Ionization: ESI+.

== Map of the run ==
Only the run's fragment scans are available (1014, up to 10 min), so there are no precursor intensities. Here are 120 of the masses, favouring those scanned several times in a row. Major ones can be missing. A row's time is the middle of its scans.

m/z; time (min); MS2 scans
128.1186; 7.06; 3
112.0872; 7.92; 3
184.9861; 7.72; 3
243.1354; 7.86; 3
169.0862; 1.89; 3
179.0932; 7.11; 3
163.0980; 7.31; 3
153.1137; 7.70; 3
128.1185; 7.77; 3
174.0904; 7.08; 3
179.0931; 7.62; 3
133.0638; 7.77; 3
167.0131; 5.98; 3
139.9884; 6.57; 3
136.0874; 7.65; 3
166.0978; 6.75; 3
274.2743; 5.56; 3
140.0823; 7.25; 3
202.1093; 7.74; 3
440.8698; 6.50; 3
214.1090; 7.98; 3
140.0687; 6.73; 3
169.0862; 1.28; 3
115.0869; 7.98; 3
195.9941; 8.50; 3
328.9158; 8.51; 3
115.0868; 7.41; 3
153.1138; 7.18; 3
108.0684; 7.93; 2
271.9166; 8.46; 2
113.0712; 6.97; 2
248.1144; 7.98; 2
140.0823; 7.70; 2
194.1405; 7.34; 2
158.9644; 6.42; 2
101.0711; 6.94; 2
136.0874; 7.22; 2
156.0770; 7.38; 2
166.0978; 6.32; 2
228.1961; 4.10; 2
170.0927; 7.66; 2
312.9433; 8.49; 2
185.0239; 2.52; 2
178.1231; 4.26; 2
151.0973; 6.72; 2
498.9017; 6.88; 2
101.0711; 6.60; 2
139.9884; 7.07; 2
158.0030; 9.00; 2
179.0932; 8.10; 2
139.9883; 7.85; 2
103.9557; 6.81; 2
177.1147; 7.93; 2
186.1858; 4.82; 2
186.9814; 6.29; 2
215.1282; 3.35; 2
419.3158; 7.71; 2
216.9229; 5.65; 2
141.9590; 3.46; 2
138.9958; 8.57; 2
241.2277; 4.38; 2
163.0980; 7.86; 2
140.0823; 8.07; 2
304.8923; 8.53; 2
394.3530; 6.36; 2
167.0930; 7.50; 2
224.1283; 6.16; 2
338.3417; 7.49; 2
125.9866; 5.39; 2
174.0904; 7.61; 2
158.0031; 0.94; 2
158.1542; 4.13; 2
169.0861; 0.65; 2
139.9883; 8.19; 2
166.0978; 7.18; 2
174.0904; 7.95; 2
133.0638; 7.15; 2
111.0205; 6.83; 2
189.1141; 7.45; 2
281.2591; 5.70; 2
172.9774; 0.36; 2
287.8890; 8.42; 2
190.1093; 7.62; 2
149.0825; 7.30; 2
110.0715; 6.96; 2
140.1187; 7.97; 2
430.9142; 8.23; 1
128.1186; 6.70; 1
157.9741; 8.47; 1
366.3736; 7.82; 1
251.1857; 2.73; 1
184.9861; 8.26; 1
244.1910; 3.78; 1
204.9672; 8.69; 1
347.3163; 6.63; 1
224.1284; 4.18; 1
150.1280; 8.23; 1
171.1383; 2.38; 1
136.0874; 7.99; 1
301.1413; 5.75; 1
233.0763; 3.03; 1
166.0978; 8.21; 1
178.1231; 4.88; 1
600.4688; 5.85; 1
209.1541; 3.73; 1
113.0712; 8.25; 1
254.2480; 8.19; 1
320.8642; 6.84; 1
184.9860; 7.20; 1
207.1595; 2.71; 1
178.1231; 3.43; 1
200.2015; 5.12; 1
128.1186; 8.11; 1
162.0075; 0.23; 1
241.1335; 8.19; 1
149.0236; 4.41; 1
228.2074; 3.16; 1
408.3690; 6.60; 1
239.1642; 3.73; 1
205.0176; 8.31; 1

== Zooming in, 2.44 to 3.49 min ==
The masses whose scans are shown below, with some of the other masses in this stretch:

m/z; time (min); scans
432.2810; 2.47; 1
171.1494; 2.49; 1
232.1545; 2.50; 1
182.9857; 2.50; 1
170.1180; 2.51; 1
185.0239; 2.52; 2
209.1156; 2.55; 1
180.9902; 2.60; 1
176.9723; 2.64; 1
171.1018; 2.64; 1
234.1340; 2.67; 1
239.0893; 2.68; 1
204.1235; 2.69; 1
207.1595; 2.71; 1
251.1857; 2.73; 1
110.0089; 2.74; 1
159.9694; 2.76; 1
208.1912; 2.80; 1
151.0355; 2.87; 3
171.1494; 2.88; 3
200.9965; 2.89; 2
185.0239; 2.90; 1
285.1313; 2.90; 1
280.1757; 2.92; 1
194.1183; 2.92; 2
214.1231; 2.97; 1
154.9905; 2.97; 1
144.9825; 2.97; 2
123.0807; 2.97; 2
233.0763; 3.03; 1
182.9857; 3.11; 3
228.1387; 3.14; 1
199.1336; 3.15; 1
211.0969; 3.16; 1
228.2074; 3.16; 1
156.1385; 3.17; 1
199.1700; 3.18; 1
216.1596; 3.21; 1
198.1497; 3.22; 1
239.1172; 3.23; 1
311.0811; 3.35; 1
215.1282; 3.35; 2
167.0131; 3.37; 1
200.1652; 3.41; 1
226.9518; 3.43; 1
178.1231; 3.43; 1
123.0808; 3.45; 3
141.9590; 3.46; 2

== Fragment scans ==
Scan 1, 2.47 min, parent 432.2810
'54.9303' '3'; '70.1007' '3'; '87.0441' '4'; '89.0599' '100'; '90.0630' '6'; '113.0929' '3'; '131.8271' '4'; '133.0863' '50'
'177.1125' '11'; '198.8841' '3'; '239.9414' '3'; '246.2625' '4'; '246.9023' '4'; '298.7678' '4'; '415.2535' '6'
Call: Likely Nonaethylene glycol, OCCOCCOCCOCCOCCOCCOCCOCCOCCO (C18H38O10, [M+NH4]+). Class: Organooxygen compounds.
Possible structures for C18H38O10 [M+NH4]+ (probability): 0.86 Nonaethylene glycol, OCCOCCOCCOCCOCCOCCOCCOCCOCCO; 0.14 other
Assigned peaks: 89.0599: C4H9O2+ (piece *CCOCCO); 133.0863: C6H13O3+ (piece *CCOCCOCCO); 177.1125: C8H17O4+ (piece *CCOCCOCCOCCO); 415.2535: C18H39O10+ (NH3 lost)

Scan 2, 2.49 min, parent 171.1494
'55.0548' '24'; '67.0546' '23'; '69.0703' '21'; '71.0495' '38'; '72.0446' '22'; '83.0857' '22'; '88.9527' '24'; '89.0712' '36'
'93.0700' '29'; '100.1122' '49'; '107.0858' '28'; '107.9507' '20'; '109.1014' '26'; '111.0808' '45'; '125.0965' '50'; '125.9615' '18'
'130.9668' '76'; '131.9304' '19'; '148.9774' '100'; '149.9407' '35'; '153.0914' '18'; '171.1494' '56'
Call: Likely formula C9H18N2O ([M+H]+, ion C9H19N2O+). This scan alone may not settle the call.
Assigned peaks: 55.0548: C4H7+ (C5H12N2O lost); 67.0546: C5H7+ (C4H12N2O lost); 69.0703: C5H9+ (C4H10N2O lost); 71.0495: C4H7O+ (C5H12N2 lost); 72.0446: C3H6NO+ (C6H13N lost); 83.0857: C6H11+ (C3H8N2O lost); 89.0712: C3H9N2O+ (C6H10 lost); 93.0700: C7H9+; 100.1122: C6H14N+ (C3H5NO lost); 107.0858: C8H11+; 109.1014: C8H13+ (CH6N2O lost); 111.0808: C7H11O+ (C2H8N2 lost); 125.0965: C8H13O+ (CH6N2 lost); 171.1494: C9H19N2O+ (precursor)

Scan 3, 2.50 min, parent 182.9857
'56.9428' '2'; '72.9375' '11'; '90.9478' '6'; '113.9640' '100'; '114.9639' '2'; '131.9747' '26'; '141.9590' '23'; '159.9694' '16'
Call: Likely inorganic or metal-containing ion.

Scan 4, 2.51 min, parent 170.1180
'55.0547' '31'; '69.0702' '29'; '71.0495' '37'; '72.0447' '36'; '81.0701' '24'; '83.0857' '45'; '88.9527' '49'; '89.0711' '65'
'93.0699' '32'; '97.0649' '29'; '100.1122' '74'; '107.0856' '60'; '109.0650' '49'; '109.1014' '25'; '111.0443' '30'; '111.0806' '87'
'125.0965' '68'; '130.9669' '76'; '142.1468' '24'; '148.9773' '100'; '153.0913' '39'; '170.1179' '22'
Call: Ion formula C9H16NO2+; adduct and structure open. May be an in-source fragment.
Assigned peaks: 55.0547: C4H7+ (C5H9NO2 lost); 69.0702: C5H9+ (C4H7NO2 lost); 71.0495: C4H7O+ (C5H9NO lost); 72.0447: C3H6NO+ (C6H10O lost); 81.0701: C6H9+ (C3H7NO2 lost); 83.0857: C6H11+ (C3H5NO2 lost); 93.0699: C7H9+ (C2H7NO2 lost); 97.0649: C6H9O+ (C3H7NO lost); 100.1122: C6H14N+ (C3H2O2 lost); 107.0856: C8H11+ (CH5NO2 lost); 109.0650: C7H9O+ (C2H7NO lost); 109.1014: C8H13+ (CH3NO2 lost); 111.0443: C6H7O2+ (C3H9N lost); 111.0806: C7H11O+ (C2H5NO lost); 125.0965: C8H13O+ (CH3NO lost); 153.0913: C9H13O2+ (NH3 lost); 170.1179: C9H16NO2+ (precursor)

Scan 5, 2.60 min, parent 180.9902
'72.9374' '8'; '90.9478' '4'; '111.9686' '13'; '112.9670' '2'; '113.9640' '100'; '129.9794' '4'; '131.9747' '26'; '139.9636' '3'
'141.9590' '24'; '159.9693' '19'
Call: Likely inorganic or metal-containing ion.

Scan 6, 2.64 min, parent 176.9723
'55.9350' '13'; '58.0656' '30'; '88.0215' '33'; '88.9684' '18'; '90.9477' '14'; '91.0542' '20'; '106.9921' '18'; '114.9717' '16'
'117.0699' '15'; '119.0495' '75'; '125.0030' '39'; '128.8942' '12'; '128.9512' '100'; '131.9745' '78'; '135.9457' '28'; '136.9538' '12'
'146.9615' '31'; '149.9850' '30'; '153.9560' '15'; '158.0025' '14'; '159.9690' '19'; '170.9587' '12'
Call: Reads as iron adduct ion (FeC3H7NO4+).

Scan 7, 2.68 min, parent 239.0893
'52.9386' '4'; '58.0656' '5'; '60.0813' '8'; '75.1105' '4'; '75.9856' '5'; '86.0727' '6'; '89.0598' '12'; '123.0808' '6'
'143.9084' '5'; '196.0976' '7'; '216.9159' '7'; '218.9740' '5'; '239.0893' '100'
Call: Ion formula C10H16NaO5+; adduct and structure open. This ion alone may not settle the call.

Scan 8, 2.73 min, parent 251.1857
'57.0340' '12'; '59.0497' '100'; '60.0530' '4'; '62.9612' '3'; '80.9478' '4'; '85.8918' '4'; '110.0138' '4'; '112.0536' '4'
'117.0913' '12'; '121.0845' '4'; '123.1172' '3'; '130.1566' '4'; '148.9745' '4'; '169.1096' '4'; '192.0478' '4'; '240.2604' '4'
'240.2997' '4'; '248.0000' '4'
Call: Tentatively Tetrapropylene glycol, CC(O)COC(C)COC(C)COC(C)CO (C12H26O5, [M+H]+). Class: Organooxygen compounds. This scan alone may not settle the call.
Possible structures for C12H26O5 [M+H]+ (probability): 0.59 Tetrapropylene glycol, CC(O)COC(C)COC(C)COC(C)CO; 0.03 CC(O)COC(C)COCC(C)OCC(C)O; 0.38 other
Assigned peaks: 57.0340: C3H5O+; 59.0497: C3H7O+ (C9H20O4 lost); 117.0913: C6H13O2+ (C6H14O3 lost)

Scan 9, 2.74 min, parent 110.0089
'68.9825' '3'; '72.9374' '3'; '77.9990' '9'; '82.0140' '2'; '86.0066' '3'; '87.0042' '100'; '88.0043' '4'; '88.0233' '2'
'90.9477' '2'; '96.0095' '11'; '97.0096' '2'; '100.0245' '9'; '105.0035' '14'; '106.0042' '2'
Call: Reads as magnesium adduct ion (MgC3H4NO2+).

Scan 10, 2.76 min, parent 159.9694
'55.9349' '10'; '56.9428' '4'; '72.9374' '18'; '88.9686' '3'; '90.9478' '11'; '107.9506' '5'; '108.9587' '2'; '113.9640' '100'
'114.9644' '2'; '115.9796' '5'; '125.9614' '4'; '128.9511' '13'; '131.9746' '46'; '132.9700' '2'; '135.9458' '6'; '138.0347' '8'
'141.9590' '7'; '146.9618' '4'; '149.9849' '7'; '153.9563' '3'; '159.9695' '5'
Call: Likely inorganic or metal-containing ion.

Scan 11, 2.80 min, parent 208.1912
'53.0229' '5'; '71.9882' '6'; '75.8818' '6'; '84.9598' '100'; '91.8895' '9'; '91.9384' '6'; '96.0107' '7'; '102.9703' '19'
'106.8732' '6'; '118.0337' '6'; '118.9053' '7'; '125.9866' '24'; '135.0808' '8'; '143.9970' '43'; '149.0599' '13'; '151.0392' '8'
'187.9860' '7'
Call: Ion formula probably C10H26NO3+. This scan alone may not settle the call. Some main peaks are unassigned, so the spectrum may be mixed.

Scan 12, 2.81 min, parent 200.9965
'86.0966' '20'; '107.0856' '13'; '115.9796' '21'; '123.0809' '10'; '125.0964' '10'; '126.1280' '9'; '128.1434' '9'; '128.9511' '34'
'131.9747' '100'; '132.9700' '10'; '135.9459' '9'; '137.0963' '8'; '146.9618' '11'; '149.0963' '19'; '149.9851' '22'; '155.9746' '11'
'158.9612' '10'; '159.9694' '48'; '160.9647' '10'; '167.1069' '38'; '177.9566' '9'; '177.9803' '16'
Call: Likely inorganic or metal-containing ion.

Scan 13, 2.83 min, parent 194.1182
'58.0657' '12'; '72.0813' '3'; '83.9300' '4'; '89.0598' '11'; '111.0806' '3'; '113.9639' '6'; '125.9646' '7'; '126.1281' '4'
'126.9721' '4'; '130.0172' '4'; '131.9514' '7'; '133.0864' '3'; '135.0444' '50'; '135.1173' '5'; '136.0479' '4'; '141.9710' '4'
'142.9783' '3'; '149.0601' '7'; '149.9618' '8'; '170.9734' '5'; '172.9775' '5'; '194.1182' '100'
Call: Ion formula probably C11H16NO2+.
Possible structures for C11H16NO2 [M]+ (probability): 0.47 (3-carboxyphenyl)methyl-trimethylazanium, C[N+](C)(C)Cc1cccc(C(=O)O)c1; 0.05 (4-carboxyphenyl)methyl-trimethylazanium, C[N+](C)(C)Cc1ccc(C(=O)O)cc1; 0.48 other
Assigned peaks: 58.0657: C3H8N+ (C8H8O2 lost); 72.0813: C4H10N+ (C7H6O2 lost); 111.0806: C7H11O+ (C4H5NO lost); 135.0444: C8H7O2+ (C3H9N lost); 135.1173: C10H15+ (CHNO2 lost); 149.0601: C9H9O2+ (C2H7N lost); 194.1182: C11H16NO2+ (precursor)

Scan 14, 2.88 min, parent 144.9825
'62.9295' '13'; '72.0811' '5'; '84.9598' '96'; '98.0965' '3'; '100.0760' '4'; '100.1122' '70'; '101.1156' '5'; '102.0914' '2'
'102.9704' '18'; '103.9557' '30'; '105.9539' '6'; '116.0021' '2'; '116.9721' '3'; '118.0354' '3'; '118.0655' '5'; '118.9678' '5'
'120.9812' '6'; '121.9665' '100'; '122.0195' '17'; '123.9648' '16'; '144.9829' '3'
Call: Likely inorganic or metal-containing ion.

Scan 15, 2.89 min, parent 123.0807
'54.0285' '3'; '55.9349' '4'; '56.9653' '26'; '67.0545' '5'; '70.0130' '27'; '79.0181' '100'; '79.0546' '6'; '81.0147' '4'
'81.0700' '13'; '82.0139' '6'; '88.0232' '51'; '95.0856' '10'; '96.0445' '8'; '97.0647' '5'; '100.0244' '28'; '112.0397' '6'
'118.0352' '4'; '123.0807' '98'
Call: Likely formula C8H10O ([M+H]+, ion C8H11O+).

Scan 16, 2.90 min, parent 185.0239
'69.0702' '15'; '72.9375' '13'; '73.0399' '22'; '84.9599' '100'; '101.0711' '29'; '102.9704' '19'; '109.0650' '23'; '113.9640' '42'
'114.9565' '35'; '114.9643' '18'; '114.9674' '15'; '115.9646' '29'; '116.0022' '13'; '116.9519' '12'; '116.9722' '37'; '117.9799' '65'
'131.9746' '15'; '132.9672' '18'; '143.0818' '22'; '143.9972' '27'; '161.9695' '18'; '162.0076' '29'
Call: Likely inorganic or metal-containing ion.

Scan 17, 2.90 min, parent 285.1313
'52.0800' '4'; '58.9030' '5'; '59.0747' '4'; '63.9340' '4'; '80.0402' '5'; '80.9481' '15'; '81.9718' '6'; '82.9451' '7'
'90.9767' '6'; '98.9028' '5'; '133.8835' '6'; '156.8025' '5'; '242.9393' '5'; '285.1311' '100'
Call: Ion formula C12H22NaO6+; adduct and structure open. This ion alone may not settle the call.

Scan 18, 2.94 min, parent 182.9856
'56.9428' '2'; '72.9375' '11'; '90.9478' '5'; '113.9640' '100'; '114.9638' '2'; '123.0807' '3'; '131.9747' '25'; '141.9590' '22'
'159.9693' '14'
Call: Likely inorganic or metal-containing ion.

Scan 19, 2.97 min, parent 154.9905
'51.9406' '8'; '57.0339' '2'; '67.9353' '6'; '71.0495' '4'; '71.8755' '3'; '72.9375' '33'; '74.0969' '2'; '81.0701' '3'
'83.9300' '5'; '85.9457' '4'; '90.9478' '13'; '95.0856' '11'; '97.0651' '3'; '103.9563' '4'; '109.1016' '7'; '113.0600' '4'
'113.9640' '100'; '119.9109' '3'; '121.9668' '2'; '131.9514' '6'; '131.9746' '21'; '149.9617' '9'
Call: Likely inorganic or metal-containing ion.

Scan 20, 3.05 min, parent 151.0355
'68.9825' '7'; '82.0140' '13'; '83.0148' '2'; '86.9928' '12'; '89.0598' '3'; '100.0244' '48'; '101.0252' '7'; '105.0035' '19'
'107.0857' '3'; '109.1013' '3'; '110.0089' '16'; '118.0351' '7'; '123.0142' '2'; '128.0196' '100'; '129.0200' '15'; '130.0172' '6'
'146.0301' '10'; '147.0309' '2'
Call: Reads as magnesium adduct ion (MgC5H7N2O2+).

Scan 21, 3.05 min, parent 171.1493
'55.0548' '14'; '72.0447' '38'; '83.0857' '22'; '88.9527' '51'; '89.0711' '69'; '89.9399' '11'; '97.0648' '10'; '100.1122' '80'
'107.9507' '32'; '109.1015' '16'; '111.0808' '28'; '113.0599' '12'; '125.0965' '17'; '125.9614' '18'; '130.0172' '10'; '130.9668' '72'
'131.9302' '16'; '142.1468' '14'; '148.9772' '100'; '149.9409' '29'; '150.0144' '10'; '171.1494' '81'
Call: Ion formula probably C9H19N2O+.

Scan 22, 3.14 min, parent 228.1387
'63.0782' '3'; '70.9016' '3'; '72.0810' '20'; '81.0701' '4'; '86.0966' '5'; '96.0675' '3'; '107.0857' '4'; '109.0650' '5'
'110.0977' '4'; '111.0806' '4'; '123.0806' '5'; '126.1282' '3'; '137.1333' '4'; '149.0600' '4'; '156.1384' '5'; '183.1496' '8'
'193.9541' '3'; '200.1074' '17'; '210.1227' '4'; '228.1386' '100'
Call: Ion formula probably C15H18NO+.
Assigned peaks: 72.0810: C4H10N+ (C11H8O lost); 81.0701: C6H9+ (C9H9NO lost); 86.0966: C5H12N+ (C10H6O lost); 107.0857: C8H11+ (C7H7NO lost); 109.0650: C7H9O+ (C8H9N lost); 110.0977: C7H12N+ (C8H6O lost); 111.0806: C7H11O+ (C8H7N lost); 123.0806: C8H11O+ (C7H7N lost); 200.1074: C13H14NO+ (C2H4 lost); 228.1386: C15H18NO+ (precursor)

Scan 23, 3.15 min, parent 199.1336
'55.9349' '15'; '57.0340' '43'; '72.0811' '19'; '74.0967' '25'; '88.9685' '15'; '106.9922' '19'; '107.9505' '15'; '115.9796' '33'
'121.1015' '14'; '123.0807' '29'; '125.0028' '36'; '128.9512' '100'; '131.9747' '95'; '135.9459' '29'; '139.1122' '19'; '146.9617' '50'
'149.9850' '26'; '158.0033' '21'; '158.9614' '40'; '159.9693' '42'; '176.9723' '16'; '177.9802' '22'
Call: Likely formula C11H18O3 ([M+H]+, ion C11H19O3+). Some main peaks are unassigned, so the spectrum may be mixed.

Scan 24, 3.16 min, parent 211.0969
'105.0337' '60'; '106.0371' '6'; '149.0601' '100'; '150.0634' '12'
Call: Likely 2-(2-Hydroxyethoxy)ethyl benzoate, O=C(OCCOCCO)c1ccccc1 (C11H14O4, [M+H]+). Class: Benzene and substituted derivatives.
Possible structures for C11H14O4 [M+H]+ (probability): 0.76 2-(2-Hydroxyethoxy)ethyl benzoate, O=C(OCCOCCO)c1ccccc1; 0.24 other
Assigned peaks: 105.0337: C7H5O+ benzoyl; 149.0601: C9H9O2+ (piece *CCOC(=O)c1ccccc1)

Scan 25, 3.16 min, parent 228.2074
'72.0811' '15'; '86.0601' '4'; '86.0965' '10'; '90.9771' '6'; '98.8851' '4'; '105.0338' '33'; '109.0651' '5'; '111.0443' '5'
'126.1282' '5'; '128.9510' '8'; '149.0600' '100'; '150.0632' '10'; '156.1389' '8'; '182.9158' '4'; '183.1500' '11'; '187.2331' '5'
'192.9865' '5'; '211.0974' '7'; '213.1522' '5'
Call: Ion formula probably C12H26N3O+. This scan alone may not settle the call.

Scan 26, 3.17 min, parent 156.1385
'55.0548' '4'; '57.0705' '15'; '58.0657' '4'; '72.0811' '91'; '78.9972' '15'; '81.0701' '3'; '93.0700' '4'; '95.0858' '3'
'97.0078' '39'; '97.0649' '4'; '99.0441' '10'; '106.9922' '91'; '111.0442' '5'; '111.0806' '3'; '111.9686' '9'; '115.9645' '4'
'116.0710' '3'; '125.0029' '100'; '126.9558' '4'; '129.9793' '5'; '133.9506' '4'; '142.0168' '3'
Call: Likely formula C9H17NO ([M+H]+, ion C9H18NO+). Some main peaks are unassigned, so the spectrum may be mixed.

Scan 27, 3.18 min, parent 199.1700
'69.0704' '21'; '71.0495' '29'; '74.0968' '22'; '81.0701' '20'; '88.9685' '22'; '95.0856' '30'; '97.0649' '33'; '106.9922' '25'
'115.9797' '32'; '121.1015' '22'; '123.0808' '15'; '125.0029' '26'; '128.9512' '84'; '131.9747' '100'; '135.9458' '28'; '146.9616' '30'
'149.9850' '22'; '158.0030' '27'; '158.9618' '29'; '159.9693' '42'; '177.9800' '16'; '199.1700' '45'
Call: Likely formula C12H22O2 ([M+H]+, ion C12H23O2+). Some main peaks are unassigned, so the spectrum may be mixed.

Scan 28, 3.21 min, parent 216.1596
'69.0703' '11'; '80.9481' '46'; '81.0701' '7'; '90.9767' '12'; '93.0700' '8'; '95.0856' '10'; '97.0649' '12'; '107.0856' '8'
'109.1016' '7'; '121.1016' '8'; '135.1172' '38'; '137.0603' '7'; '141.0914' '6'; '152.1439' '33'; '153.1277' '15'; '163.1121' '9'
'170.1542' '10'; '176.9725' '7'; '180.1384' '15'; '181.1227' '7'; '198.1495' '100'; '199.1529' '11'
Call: Likely formula C11H21NO3 ([M+H]+, ion C11H22NO3+).
Possible structures for C11H21NO3 [M+H]+ (probability): 0.17 11-amino-11-oxoundecanoic acid, NC(=O)CCCCCCCCCC(=O)O (in silico); 0.83 other
Assigned peaks: 69.0703: C5H9+ (C6H13NO3 lost); 81.0701: C6H9+ (C5H13NO3 lost); 93.0700: C7H9+; 95.0856: C7H11+ (C4H11NO3 lost); 97.0649: C6H9O+ (C5H13NO2 lost); 107.0856: C8H11+; 109.1016: C8H13+ (C3H9NO3 lost); 121.1016: C9H13+; 135.1172: C10H15+; 141.0914: C8H13O2+ (C3H9NO lost); 152.1439: C10H18N+ (CH2O2 + H2O lost); 153.1277: C10H17O+ (CH5NO2 lost); 163.1121: C11H15O+ (2 H2O + NH3 lost); 170.1542: C10H20NO+ (CH2O2 lost); 180.1384: C11H18NO+ (2 H2O lost); 181.1227: C11H17O2+ (H2O + NH3 lost); 198.1495: C11H20NO2+ (H2O lost)

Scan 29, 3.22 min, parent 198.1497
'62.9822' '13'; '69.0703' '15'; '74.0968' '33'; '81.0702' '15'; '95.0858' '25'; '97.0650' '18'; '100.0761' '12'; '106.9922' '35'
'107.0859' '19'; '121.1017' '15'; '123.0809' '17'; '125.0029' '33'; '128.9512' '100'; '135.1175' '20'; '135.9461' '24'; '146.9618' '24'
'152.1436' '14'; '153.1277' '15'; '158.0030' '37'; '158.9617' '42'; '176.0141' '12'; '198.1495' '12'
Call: Comes out with scan 28, and together they fit one molecule, C11H21NO3, as [M+H]+ there and [M+H-H2O]+ here. So this ion is probably C11H20NO2+.

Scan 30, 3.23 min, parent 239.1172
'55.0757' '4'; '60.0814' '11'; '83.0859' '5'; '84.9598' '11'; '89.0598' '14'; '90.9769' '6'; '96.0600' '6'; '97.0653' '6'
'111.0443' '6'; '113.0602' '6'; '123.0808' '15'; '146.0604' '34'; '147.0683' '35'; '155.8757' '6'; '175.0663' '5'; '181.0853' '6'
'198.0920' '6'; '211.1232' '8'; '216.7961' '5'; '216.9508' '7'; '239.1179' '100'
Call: Ion formula probably C15H15N2O+. This scan alone may not settle the call.
Assigned peaks: 97.0653: C6H9O+ (C9H6N2 lost); 123.0808: C8H11O+ (C7H4N2 lost); 146.0604: C9H8NO+ (C6H7N lost); 147.0683: C9H9NO+•; 198.0920: C13H12NO+ (C2H3N lost); 211.1232: C14H15N2+ (CO lost); 239.1179: C15H15N2O+ (precursor)

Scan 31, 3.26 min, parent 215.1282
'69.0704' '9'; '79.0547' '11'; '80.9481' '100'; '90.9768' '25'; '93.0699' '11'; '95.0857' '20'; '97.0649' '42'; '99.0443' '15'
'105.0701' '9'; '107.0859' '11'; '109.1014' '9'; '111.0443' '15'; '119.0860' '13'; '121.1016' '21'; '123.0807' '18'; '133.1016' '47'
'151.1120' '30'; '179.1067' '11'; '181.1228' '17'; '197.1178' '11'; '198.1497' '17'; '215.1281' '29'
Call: Ion formula probably C11H19O4+.
Assigned peaks: 69.0704: C5H9+ (C6H10O4 lost); 79.0547: C6H7+ (C5H12O4 lost); 93.0699: C7H9+ (C4H10O4 lost); 95.0857: C7H11+ (C4H8O4 lost); 97.0649: C6H9O+ (C5H10O3 lost); 99.0443: C5H7O2+ (C6H12O2 lost); 105.0701: C8H9+; 107.0859: C8H11+ (C3H8O4 lost); 109.1014: C8H13+ (C3H6O4 lost); 111.0443: C6H7O2+ (C5H12O2 lost); 119.0860: C9H11+; 121.1016: C9H13+ (C2H6O4 lost); 123.0807: C8H11O+ (C3H8O3 lost); 133.1016: C10H13+; 151.1120: C10H15O+ (CH2O2 + H2O lost); 179.1067: C11H15O2+ (2 H2O lost); 197.1178: C11H17O3+ (H2O lost); 215.1281: C11H19O4+ (precursor)

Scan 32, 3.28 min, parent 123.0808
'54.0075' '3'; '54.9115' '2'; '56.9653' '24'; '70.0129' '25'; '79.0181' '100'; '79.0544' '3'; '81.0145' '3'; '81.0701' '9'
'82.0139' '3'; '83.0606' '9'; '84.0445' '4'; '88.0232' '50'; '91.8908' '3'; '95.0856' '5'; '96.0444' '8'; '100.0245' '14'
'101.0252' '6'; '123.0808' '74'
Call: Likely formula C8H10O ([M+H]+, ion C8H11O+).

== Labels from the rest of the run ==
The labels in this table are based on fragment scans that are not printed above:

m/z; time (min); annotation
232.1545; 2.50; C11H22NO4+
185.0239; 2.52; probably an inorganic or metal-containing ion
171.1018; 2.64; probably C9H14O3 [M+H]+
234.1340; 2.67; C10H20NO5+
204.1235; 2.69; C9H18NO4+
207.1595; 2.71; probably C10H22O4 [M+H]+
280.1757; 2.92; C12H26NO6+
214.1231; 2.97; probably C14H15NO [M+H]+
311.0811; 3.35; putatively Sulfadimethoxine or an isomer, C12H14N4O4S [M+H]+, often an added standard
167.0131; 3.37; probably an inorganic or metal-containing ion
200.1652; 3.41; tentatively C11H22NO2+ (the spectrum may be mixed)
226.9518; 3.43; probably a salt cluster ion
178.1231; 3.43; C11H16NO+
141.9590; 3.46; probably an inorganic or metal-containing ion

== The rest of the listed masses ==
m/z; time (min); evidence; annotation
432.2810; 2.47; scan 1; likely Nonaethylene glycol, C18H38O10 [M+NH4]+, usually a lab contaminant
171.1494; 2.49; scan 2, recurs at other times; probably C9H18N2O [M+H]+ (perhaps background, or a peak's tail)
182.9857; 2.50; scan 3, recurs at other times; probably an inorganic or metal-containing ion (perhaps background, or a peak's tail)
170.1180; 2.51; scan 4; C9H16NO2+
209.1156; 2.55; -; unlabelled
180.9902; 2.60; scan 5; probably an inorganic or metal-containing ion
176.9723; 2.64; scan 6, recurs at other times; probably an iron adduct ion (perhaps background, or a peak's tail)
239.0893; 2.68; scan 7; probably C10H16NaO5+
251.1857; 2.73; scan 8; tentatively Tetrapropylene glycol, C12H26O5 [M+H]+, usually a lab contaminant
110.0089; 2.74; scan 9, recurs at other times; probably a magnesium adduct ion (perhaps background, or a peak's tail)
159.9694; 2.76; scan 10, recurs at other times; probably an inorganic or metal-containing ion (perhaps background, or a peak's tail)
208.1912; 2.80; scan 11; tentatively C10H26NO3+ (the spectrum may be mixed)
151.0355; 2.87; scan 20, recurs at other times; probably a magnesium adduct ion (perhaps background, or a peak's tail)
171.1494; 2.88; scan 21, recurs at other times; tentatively C9H19N2O+ (perhaps background, or a peak's tail)
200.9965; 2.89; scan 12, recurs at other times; probably an inorganic or metal-containing ion (perhaps background, or a peak's tail)
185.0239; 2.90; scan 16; probably an inorganic or metal-containing ion
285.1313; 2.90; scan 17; probably C12H22NaO6+
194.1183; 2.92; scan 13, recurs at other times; tentatively C11H16NO2+ (perhaps background, or a peak's tail)
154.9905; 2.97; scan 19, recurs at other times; probably an inorganic or metal-containing ion (perhaps background, or a peak's tail)
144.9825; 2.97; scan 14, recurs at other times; probably an inorganic or metal-containing ion (perhaps background, or a peak's tail)
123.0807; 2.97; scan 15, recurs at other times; probably C8H10O [M+H]+ (perhaps background, or a peak's tail)
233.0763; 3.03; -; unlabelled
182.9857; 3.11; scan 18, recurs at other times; probably an inorganic or metal-containing ion (perhaps background, or a peak's tail)
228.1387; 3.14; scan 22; tentatively C15H18NO+
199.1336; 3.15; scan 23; probably C11H18O3 [M+H]+ (the spectrum may be mixed)
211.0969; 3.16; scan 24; likely 2-(2-Hydroxyethoxy)ethyl benzoate, C11H14O4 [M+H]+, usually a lab contaminant
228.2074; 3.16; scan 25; tentatively C12H26N3O+
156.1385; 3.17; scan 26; probably C9H17NO [M+H]+ (the spectrum may be mixed)
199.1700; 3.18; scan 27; probably C12H22O2 [M+H]+ (the spectrum may be mixed)
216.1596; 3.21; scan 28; probably C11H21NO3 [M+H]+
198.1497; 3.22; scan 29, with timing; probably [M+H-H2O]+ of the molecule that gives 216.1596 (C11H21NO3)
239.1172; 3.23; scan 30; tentatively C15H15N2O+
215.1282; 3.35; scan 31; tentatively C11H19O4+
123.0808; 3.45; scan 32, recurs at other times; probably C8H10O [M+H]+ (perhaps background, or a peak's tail)

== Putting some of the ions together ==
- At 3.21 min, 2 masses probably come from one molecule, C11H21NO3: 216.1596 [M+H]+ and 198.1497 [M+H-H2O]+.